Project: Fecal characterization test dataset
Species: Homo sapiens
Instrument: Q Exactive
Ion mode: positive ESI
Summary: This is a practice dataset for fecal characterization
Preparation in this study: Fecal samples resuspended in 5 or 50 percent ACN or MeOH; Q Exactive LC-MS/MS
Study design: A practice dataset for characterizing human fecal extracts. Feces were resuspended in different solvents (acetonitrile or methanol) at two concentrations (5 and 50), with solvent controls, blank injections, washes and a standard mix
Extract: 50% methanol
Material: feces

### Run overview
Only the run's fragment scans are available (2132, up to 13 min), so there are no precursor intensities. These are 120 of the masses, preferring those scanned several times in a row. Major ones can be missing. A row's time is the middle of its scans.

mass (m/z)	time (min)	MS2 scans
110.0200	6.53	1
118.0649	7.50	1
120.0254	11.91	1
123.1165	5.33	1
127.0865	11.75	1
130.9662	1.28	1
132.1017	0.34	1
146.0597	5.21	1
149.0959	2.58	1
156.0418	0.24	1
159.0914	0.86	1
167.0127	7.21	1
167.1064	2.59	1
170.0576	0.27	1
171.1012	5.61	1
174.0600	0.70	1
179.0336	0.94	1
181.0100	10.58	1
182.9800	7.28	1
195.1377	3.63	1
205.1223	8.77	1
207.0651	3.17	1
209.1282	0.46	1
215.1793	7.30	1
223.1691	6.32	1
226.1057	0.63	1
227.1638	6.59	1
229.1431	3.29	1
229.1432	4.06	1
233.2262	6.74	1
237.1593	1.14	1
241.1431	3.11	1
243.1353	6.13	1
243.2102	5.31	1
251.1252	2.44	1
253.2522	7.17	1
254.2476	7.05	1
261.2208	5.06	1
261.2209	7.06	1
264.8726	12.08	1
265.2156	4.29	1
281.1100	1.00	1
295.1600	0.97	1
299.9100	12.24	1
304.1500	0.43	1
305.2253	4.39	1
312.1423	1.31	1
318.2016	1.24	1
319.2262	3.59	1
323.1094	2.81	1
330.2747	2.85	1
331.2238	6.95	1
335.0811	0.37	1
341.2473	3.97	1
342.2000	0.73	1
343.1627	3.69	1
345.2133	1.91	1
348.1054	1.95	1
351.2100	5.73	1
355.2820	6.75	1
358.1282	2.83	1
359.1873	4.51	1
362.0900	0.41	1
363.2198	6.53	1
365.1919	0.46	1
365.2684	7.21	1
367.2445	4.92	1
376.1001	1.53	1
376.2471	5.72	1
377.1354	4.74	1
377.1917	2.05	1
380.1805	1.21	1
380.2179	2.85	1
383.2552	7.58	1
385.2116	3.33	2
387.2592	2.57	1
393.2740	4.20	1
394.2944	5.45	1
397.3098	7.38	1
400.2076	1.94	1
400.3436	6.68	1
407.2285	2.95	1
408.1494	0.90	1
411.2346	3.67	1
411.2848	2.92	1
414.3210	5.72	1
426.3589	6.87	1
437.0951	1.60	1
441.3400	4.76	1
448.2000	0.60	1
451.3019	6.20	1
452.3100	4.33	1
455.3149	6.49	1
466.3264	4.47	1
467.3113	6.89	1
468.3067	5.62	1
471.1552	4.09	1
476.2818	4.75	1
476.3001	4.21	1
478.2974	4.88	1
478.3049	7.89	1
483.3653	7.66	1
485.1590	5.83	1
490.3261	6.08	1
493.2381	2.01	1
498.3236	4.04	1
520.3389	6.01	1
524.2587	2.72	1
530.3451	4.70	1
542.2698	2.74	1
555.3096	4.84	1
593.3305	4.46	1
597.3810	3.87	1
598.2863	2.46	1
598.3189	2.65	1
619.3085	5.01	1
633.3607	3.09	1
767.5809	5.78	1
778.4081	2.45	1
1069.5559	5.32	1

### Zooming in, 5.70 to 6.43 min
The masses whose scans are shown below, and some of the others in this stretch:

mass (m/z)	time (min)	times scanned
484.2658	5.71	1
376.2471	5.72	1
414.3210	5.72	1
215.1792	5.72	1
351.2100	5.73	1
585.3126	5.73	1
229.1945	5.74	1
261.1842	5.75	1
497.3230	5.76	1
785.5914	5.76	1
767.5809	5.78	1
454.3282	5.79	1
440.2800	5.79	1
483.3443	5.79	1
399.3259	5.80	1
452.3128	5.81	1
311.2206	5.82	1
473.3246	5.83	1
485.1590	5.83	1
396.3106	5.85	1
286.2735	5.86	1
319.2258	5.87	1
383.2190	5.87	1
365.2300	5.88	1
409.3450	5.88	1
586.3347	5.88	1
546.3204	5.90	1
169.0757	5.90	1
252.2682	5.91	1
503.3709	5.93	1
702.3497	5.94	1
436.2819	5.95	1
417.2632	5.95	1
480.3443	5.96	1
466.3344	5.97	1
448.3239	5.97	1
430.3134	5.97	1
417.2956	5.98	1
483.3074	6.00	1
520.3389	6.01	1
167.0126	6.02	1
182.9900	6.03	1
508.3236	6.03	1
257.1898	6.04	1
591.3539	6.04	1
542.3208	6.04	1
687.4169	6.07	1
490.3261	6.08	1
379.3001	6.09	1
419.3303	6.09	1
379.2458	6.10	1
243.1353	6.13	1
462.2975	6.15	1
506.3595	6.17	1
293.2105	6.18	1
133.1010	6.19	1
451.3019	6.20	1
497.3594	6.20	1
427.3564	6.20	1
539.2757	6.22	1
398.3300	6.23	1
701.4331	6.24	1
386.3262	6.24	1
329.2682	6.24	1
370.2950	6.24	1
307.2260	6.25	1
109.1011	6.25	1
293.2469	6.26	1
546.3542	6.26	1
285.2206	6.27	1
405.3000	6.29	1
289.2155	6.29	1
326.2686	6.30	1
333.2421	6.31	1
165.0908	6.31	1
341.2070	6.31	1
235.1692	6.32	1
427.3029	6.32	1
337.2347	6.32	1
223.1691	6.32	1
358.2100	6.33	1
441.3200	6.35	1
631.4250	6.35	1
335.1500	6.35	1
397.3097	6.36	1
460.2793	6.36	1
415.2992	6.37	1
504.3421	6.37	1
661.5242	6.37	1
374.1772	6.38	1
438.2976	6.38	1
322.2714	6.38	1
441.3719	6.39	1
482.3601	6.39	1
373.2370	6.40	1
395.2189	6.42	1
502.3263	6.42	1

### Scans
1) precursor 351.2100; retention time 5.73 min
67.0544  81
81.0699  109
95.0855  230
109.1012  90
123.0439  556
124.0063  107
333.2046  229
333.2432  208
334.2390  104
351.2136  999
Fragments with one fitting formula: 123.0439 C7H7O2+, 109.1012 C8H13+, 95.0855 C7H11+, 81.0699 C6H9+, 67.0544 C5H7+.

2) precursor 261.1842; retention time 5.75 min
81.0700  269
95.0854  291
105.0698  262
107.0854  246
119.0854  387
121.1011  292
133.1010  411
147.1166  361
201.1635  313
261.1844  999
Peaks explained: 201.1635 C15H21+, 147.1166 C11H15+, 133.1010 C10H13+, 119.0854 C9H11+. Level 3: related to the [M+H]+ ion of Dihydrotestosterone, CC12CCC3C(CCC4CC(=O)CCC43C)C1CCC2O, with -C2H6 (-30.0470 Da). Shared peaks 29, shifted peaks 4. Ion C17H25O2+, neutral C17H24O2. The link is tentative.

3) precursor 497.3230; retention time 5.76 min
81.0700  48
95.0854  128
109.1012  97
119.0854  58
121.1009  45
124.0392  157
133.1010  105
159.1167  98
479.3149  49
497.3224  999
Fragments with one fitting formula: 159.1167 C12H15+, 133.1010 C10H13+, 124.0392 C6H6NO2+, 109.1012 C8H13+, 95.0854 C7H11+.

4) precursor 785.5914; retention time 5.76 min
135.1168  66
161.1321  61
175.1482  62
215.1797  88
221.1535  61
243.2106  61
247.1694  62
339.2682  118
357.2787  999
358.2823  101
Assigned ions: 357.2787 C24H37O2+, 339.2682 C24H35O+, 215.1797 C16H23+, 135.1168 C10H15+. Composition C48H81O8+; not identified further. Confidence 1.00. Class: Steroids and steroid derivatives.

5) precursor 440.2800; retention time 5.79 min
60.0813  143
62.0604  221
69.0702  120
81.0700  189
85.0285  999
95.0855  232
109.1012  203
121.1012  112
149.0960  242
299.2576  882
Formula candidates: C27H38NO4+ 0.58. The first would be C27H37NO4 as [M+H]+. Under C27H38NO4+: assigned ions: 149.0960 C10H13O+, 95.0855 C7H11+, 85.0285 C4H5O2+, 62.0604 C2H8NO+.

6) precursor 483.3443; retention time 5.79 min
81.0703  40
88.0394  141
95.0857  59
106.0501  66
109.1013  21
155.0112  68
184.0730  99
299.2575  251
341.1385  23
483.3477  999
Fragments with one fitting formula: 109.1013 C8H13+, 106.0501 C3H8NO3+, 95.0857 C7H11+, 88.0394 C3H6NO2+, 81.0703 C6H9+.

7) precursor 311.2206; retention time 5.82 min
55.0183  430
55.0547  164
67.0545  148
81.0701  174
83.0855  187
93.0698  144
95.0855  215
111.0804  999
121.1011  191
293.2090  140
Assigned ions: 111.0804 C7H11O+, 95.0855 C7H11+, 55.0183 C3H3O+. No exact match. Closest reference: FA 18:2;O ([M+H]+ 297.2424), shifted by +13.9793 (+O -H2). 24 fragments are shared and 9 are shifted. Formula C18H30O4, [M+H]+. Probably CH2 oxidized to a carbonyl; the site is not known. The link is tentative.

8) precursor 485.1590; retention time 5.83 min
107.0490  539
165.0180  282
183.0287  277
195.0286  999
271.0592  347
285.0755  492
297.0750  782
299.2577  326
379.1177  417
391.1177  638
Assigned product ions: 391.1177 C23H19O6+, 297.0750 C17H13O5+, 195.0286 C9H7O5+, 107.0490 C7H7O+. C29H25O7+; most likely C29H24O7 as [M+H]+. No structure assigned. Confidence 0.97. Class: Diarylheptanoids.

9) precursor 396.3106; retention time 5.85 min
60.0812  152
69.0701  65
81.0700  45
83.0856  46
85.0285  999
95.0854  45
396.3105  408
Composition C23H42NO4+; not identified further. Confidence 1.00.

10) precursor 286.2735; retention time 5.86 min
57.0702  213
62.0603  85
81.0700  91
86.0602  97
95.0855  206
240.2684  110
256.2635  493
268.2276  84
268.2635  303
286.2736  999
Fragments: 268.2635 C17H34NO+, 256.2635 C16H34NO+, 240.2684 C16H34N+, 95.0855 C7H11+, 86.0602 C4H8NO+, 57.0702 C4H9+. Composition C17H36NO2+; not identified further. Confidence 1.00.
Candidates for C17H35NO2 [M+H]+, with the chance of each:
- 3-dehydro-15-methylhexadecasphinganine, CC(C)CCCCCCCCCCCC(=O)C(N)CO, p=0.14
- 2-amino-1-hydroxyheptadecan-3-one, CCCCCCCCCCCCCCC(=O)C(N)CO, p=0.04
- other, p=0.82

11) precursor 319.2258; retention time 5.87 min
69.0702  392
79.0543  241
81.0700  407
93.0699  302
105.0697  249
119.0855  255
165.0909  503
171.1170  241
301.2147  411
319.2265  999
Fragments: 165.0909 C10H13O2+, 81.0700 C6H9+. Composition C20H31O3+; not identified further. Confidence 1.00.
Candidates for C20H32O4 [M+H-H2O]+, with the chance of each:
- Prostaglandin A1, CCCCCC(O)C=CC1C=CC(=O)C1CCCCCCC(=O)O, p=0.18
- CCCCCC(O)C=CC1=C(CCCCCCC(=O)O)CCC1=O, p=0.06
- other, p=0.76

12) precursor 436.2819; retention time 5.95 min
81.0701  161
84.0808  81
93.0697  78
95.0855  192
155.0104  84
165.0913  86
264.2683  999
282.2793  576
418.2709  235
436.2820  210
Mass differences fit H2O to 418.2709. Peaks explained: 418.2709 C21H41NO5P+, 282.2793 C18H36NO+, 264.2683 C18H34N+. Tentatively the lipid LPE O-16:2 (C21H42NO6P, [M+H]+). Confidence 0.67.

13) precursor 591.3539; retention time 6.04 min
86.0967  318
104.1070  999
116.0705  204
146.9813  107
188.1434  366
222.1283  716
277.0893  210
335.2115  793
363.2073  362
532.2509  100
Fragments with one fitting formula: 116.0705 C5H10NO2+, 104.1070 C5H14NO+, 86.0967 C5H12N+.

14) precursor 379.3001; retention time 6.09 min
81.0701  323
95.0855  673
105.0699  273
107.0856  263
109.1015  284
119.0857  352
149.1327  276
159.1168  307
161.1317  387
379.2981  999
Fragments with one fitting formula: 159.1168 C12H15+, 119.0857 C9H11+, 109.1015 C8H13+, 95.0855 C7H11+, 81.0701 C6H9+.

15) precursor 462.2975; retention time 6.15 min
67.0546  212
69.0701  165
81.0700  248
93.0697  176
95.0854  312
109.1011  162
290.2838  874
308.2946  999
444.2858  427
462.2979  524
Peaks explained: 444.2858 C23H43NO5P+, 308.2946 C20H38NO+, 290.2838 C20H36N+, 95.0854 C7H11+. Probably LPE O-18:3, C23H44NO6P, as [M+H]+. Confidence 0.85.

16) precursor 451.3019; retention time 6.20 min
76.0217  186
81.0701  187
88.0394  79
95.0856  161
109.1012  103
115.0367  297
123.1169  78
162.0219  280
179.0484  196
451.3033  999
Fragments with one fitting formula: 123.1169 C9H15+, 109.1012 C8H13+, 95.0856 C7H11+, 88.0394 C3H6NO2+, 81.0701 C6H9+.

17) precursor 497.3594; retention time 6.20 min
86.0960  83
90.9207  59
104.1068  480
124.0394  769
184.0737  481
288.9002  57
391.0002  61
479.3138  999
Fragments with one fitting formula: 124.0394 C6H6NO2+, 104.1068 C5H14NO+, 86.0960 C5H12N+.

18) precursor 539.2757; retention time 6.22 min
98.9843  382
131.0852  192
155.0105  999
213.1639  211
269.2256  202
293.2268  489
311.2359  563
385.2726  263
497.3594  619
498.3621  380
Fragments: 311.2359 C22H31O+, 293.2268 C22H29+, 269.2256 C20H29+, 213.1639 C16H21+, 155.0105 C3H8O5P+, 98.9843 H4O4P+. Tentatively the lipid LPG 22:6 (C28H45O9P, [M+H-H2O]+). Confidence 0.58.

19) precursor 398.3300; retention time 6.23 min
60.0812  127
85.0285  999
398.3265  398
Fragments with one fitting formula: 85.0285 C4H5O2+, 60.0812 C3H10N+.

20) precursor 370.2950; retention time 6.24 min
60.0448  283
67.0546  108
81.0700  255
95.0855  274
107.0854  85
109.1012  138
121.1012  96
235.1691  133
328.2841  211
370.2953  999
Ion formula probably C21H40NO4+. Confidence 0.57.

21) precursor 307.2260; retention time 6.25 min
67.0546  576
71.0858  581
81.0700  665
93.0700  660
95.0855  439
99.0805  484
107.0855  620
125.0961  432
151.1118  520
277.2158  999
Assigned ions: 277.2158 C18H29O2+, 107.0855 C8H11+, 93.0700 C7H9+, 81.0700 C6H9+. Composition C19H31O3+; not identified further. Confidence 1.00.

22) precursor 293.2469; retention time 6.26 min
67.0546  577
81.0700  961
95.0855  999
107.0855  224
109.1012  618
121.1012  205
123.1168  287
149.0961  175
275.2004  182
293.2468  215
Assigned product ions: 109.1012 C8H13+, 95.0855 C7H11+, 81.0700 C6H9+. Tentatively the lipid FA 18:3 methyl ester (C19H32O2, [M+H]+). Confidence 0.84.

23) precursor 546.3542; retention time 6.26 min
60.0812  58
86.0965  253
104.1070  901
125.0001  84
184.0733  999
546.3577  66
Assigned product ions: 184.0733 C5H15NO4P+, 125.0001 C2H6O4P+, 104.1070 C5H14NO+, 86.0965 C5H12N+, 60.0812 C3H10N+. Fragments are those of a lysophosphatidylcholine. Mass fits LPC 20:3, C28H52NO7P, as [M+H]+.

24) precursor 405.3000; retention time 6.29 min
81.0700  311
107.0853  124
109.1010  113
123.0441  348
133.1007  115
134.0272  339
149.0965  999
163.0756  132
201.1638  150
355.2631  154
Ion formula probably C25H41O4+. Confidence 0.69.

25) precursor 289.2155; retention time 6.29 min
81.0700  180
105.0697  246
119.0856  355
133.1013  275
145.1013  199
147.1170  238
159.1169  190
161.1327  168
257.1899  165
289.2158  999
Assigned ions: 133.1013 C10H13+, 119.0856 C9H11+, 105.0697 C8H9+. Composition C19H29O2+; not identified further. Confidence 1.00.

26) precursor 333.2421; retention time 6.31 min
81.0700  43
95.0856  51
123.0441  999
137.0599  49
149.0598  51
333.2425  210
Peaks explained: 149.0598 C9H9O2+, 123.0441 C7H7O2+. Composition C21H33O3+; not identified further. Confidence 0.99.

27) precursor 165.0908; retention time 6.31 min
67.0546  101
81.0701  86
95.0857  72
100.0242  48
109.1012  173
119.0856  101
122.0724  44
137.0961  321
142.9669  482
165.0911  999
Mass differences fit CO to 137.0961, CH2O2 to 119.0856. Composition C10H13O2+; not identified further. A better scan would help confirm this. Confidence 0.98.

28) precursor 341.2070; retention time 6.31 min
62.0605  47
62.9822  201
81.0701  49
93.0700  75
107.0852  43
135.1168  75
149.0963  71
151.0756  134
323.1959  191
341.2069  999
Mass differences fit H2O to 323.1959. Ion formula probably C20H30NaO3+. This spectrum alone may not be enough to confirm it. Confidence 0.59.

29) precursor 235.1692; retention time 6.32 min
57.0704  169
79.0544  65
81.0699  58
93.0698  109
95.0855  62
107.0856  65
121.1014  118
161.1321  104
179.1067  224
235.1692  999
Composition C15H23O2+; not identified further. Confidence 1.00.

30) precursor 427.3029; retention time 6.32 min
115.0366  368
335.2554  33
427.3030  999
Assigned product ions: 335.2554 C19H36NaO3+, 115.0366 C3H8NaO3+. C22H44NaO6+; most likely C22H44O6 as [M+Na]+. No structure assigned. Confidence 0.98.

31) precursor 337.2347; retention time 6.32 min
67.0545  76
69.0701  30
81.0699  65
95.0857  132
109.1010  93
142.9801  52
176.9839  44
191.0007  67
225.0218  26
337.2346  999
Ion formula probably C18H34NaO4+. Another ion of the same compound would help confirm this. Confidence 0.55.

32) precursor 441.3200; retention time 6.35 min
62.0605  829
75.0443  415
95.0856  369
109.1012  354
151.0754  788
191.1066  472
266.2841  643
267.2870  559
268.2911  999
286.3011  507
Fragments with one fitting formula: 151.0754 C9H11O2+, 109.1012 C8H13+, 95.0856 C7H11+, 75.0443 C3H7O2+, 62.0605 C2H8NO+.

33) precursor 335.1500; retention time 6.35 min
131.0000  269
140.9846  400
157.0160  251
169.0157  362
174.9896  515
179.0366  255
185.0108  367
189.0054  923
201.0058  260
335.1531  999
Reads as nickel adduct ion (NiC16H27N3O+). Confidence 0.84.

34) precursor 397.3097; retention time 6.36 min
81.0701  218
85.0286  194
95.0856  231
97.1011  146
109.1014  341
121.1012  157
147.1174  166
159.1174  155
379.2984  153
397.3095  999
Assigned ions: 147.1174 C11H15+, 121.1012 C9H13+, 109.1014 C8H13+, 95.0856 C7H11+, 85.0286 C4H5O2+, 81.0701 C6H9+. Composition C27H41O2+; not identified further. Confidence 0.98.

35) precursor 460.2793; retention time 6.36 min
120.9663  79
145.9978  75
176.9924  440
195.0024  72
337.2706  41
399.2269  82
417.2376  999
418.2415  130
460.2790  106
Assigned product ions: 417.2376 C19H39NaO6P+, 399.2269 C19H37NaO5P+, 176.9924 C3H7NaO5P+, 145.9978 C2H6NNaO3P+. Tentatively the lipid LPE O-16:1 (C21H44NO6P, [M+Na]+). Confidence 0.54.

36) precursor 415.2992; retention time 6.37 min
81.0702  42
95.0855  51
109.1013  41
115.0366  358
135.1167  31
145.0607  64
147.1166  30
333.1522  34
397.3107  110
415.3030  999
Fragments with one fitting formula: 145.0607 C5H9N2O3+, 135.1167 C10H15+, 109.1013 C8H13+, 95.0855 C7H11+, 81.0702 C6H9+.

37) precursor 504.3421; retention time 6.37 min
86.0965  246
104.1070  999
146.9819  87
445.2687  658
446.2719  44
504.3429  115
Mass differences fit C3H9N to 445.2687. Fragment formulas: 445.2687 C21H43NaO6P+, 104.1070 C5H14NO+, 86.0965 C5H12N+. Tentatively the lipid LPC O-16:0 (C24H52NO6P, [M+Na]+). Confidence 0.64.

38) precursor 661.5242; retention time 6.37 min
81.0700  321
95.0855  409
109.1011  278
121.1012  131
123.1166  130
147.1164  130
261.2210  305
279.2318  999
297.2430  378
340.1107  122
Fragments with one fitting formula: 123.1166 C9H15+, 121.1012 C9H13+, 109.1011 C8H13+, 95.0855 C7H11+, 81.0700 C6H9+. Formula candidates: C36H74N2O6P+ 0.10.

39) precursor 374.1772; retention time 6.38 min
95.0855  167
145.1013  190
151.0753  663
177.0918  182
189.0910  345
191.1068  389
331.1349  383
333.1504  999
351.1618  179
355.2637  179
Fragments with one fitting formula: 145.1013 C11H13+, 95.0855 C7H11+.

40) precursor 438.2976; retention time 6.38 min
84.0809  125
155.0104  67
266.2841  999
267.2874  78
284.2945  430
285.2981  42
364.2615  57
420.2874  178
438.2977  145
Comes out with scan 35, and the two masses fit one molecule, C21H44NO6P, as [M+Na]+ there and [M+H]+ here. Fragment formulas: 420.2874 C21H43NO5P+, 364.2615 C18H39NO4P+, 284.2945 C18H38NO+, 266.2841 C18H36N+, 155.0104 C3H8O5P+, 84.0809 C5H10N+. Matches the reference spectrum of LPE O-16:1: C21H44NO6P, ion [M+H]+.

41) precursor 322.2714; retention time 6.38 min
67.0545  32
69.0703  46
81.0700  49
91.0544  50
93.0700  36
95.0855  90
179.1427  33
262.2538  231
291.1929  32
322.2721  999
Peaks explained: 262.2538 C18H32N+, 95.0855 C7H11+, 91.0544 C7H7+, 81.0700 C6H9+. Ion formula probably C20H36NO2+. Confidence 0.78.

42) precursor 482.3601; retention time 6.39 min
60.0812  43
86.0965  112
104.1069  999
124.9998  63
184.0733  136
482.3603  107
Elutes with scan 37, and the two masses fit one molecule, C24H52NO6P, as [M+Na]+ there and [M+H]+ here. Fragments: 184.0733 C5H15NO4P+, 104.1069 C5H14NO+. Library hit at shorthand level: LPC O-16:0 | C24H52NO6P | [M+H]+.

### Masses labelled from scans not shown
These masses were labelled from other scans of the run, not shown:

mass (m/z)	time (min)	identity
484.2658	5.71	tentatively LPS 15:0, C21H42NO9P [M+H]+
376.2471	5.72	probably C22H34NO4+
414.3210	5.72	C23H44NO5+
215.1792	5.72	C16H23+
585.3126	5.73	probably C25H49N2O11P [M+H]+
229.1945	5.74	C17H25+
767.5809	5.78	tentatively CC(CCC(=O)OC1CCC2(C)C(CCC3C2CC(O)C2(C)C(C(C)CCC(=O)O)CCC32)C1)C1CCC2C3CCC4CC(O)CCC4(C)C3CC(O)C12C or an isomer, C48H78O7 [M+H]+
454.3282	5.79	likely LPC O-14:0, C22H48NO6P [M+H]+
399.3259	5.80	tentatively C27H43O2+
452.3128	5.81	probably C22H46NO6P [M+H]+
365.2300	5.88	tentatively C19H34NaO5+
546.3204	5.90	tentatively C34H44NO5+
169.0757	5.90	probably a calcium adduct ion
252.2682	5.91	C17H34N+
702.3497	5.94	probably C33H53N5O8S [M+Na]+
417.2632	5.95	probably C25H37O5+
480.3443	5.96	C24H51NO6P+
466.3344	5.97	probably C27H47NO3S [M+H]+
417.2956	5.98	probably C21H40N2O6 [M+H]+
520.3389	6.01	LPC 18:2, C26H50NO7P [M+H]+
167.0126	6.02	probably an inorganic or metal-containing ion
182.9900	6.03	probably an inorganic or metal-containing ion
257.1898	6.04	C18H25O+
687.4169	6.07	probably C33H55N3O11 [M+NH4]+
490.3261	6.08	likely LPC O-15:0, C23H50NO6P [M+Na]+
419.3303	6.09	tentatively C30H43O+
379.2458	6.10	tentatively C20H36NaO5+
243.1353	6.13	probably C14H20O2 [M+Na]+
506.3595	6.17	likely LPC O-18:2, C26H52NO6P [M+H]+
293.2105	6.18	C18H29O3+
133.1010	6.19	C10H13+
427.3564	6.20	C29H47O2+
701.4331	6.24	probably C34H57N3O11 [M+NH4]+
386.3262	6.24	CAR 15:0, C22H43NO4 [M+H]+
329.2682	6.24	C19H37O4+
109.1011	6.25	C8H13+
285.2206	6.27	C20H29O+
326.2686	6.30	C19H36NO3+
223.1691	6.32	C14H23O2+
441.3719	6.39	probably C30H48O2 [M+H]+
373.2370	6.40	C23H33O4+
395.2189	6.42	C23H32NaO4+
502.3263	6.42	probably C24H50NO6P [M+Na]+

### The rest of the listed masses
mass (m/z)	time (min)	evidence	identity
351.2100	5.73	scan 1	unknown
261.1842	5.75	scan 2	probably C17H24O2 [M+H]+
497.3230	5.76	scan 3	unknown
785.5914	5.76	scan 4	C48H81O8+
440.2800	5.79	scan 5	unknown
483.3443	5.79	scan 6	unknown
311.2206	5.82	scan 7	probably C18H30O4 [M+H]+
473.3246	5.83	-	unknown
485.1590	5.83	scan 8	probably C29H24O7 [M+H]+
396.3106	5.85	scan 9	C23H42NO4+
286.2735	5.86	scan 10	C17H36NO2+
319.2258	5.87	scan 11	C20H31O3+
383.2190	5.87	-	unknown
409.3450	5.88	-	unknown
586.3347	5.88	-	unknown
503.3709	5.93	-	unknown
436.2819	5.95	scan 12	tentatively LPE O-16:2, C21H42NO6P [M+H]+
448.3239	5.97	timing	probably [M+H-H2O]+ of the molecule that gives 466.3344 (C27H47NO3S)
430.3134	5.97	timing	probably [M+H-2H2O]+ of the molecule that gives 466.3344 (C27H47NO3S)
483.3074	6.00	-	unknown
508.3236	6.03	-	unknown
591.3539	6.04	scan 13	unknown
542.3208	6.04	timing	probably [M+Na]+ of the molecule that gives 520.3389 (LPC 18:2)
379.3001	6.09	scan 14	unknown
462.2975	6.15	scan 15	likely LPE O-18:3, C23H44NO6P [M+H]+
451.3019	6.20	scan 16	unknown
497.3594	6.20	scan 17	unknown
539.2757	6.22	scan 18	tentatively LPG 22:6, C28H45O9P [M+H-H2O]+
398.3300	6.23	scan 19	unknown
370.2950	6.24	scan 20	tentatively C21H40NO4+
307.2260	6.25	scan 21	C19H31O3+
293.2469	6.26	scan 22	tentatively FA 18:3 methyl ester, C19H32O2 [M+H]+
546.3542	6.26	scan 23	LPC 20:3, C28H52NO7P [M+H]+
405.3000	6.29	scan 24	tentatively C25H41O4+
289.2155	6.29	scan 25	C19H29O2+
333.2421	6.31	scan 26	C21H33O3+
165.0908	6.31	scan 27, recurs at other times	probably C10H13O2+ (perhaps background, or a peak's tail)
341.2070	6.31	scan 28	tentatively C20H30NaO3+
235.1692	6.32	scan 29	C15H23O2+
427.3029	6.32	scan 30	probably C22H44O6 [M+Na]+
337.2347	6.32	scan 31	tentatively C18H34NaO4+
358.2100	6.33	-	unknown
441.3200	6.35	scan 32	unknown
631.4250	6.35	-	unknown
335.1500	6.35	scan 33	probably a nickel adduct ion
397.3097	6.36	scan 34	C27H41O2+
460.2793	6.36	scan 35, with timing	probably [M+Na]+ of the molecule that gives 438.2976 (putatively LPE O-16:1)
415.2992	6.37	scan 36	unknown
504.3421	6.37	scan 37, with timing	probably [M+Na]+ of the molecule that gives 482.3601 (putatively LPC O-16:0)
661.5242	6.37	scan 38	unknown
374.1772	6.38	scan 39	unknown
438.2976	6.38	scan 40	putatively LPE O-16:1, C21H44NO6P [M+H]+
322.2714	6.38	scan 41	tentatively C20H36NO2+
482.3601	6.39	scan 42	putatively LPC O-16:0, C24H52NO6P [M+H]+

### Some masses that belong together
- At 5.97 min, 3 masses probably come from one molecule, C27H47NO3S: 466.3344 [M+H]+, 448.3239 [M+H-H2O]+ and 430.3134 [M+H-2H2O]+.
- At 6.01 min, 2 masses probably come from one molecule, LPC 18:2 (C26H50NO7P): 520.3389 [M+H]+ and 542.3208 [M+Na]+.
- At 6.38 min, 2 masses probably come from one molecule, putatively LPE O-16:1 (C21H44NO6P): 438.2976 [M+H]+ and 460.2793 [M+Na]+.
- At 6.39 min, 2 masses probably come from one molecule, putatively LPC O-16:0 (C24H52NO6P): 482.3601 [M+H]+ and 504.3421 [M+Na]+.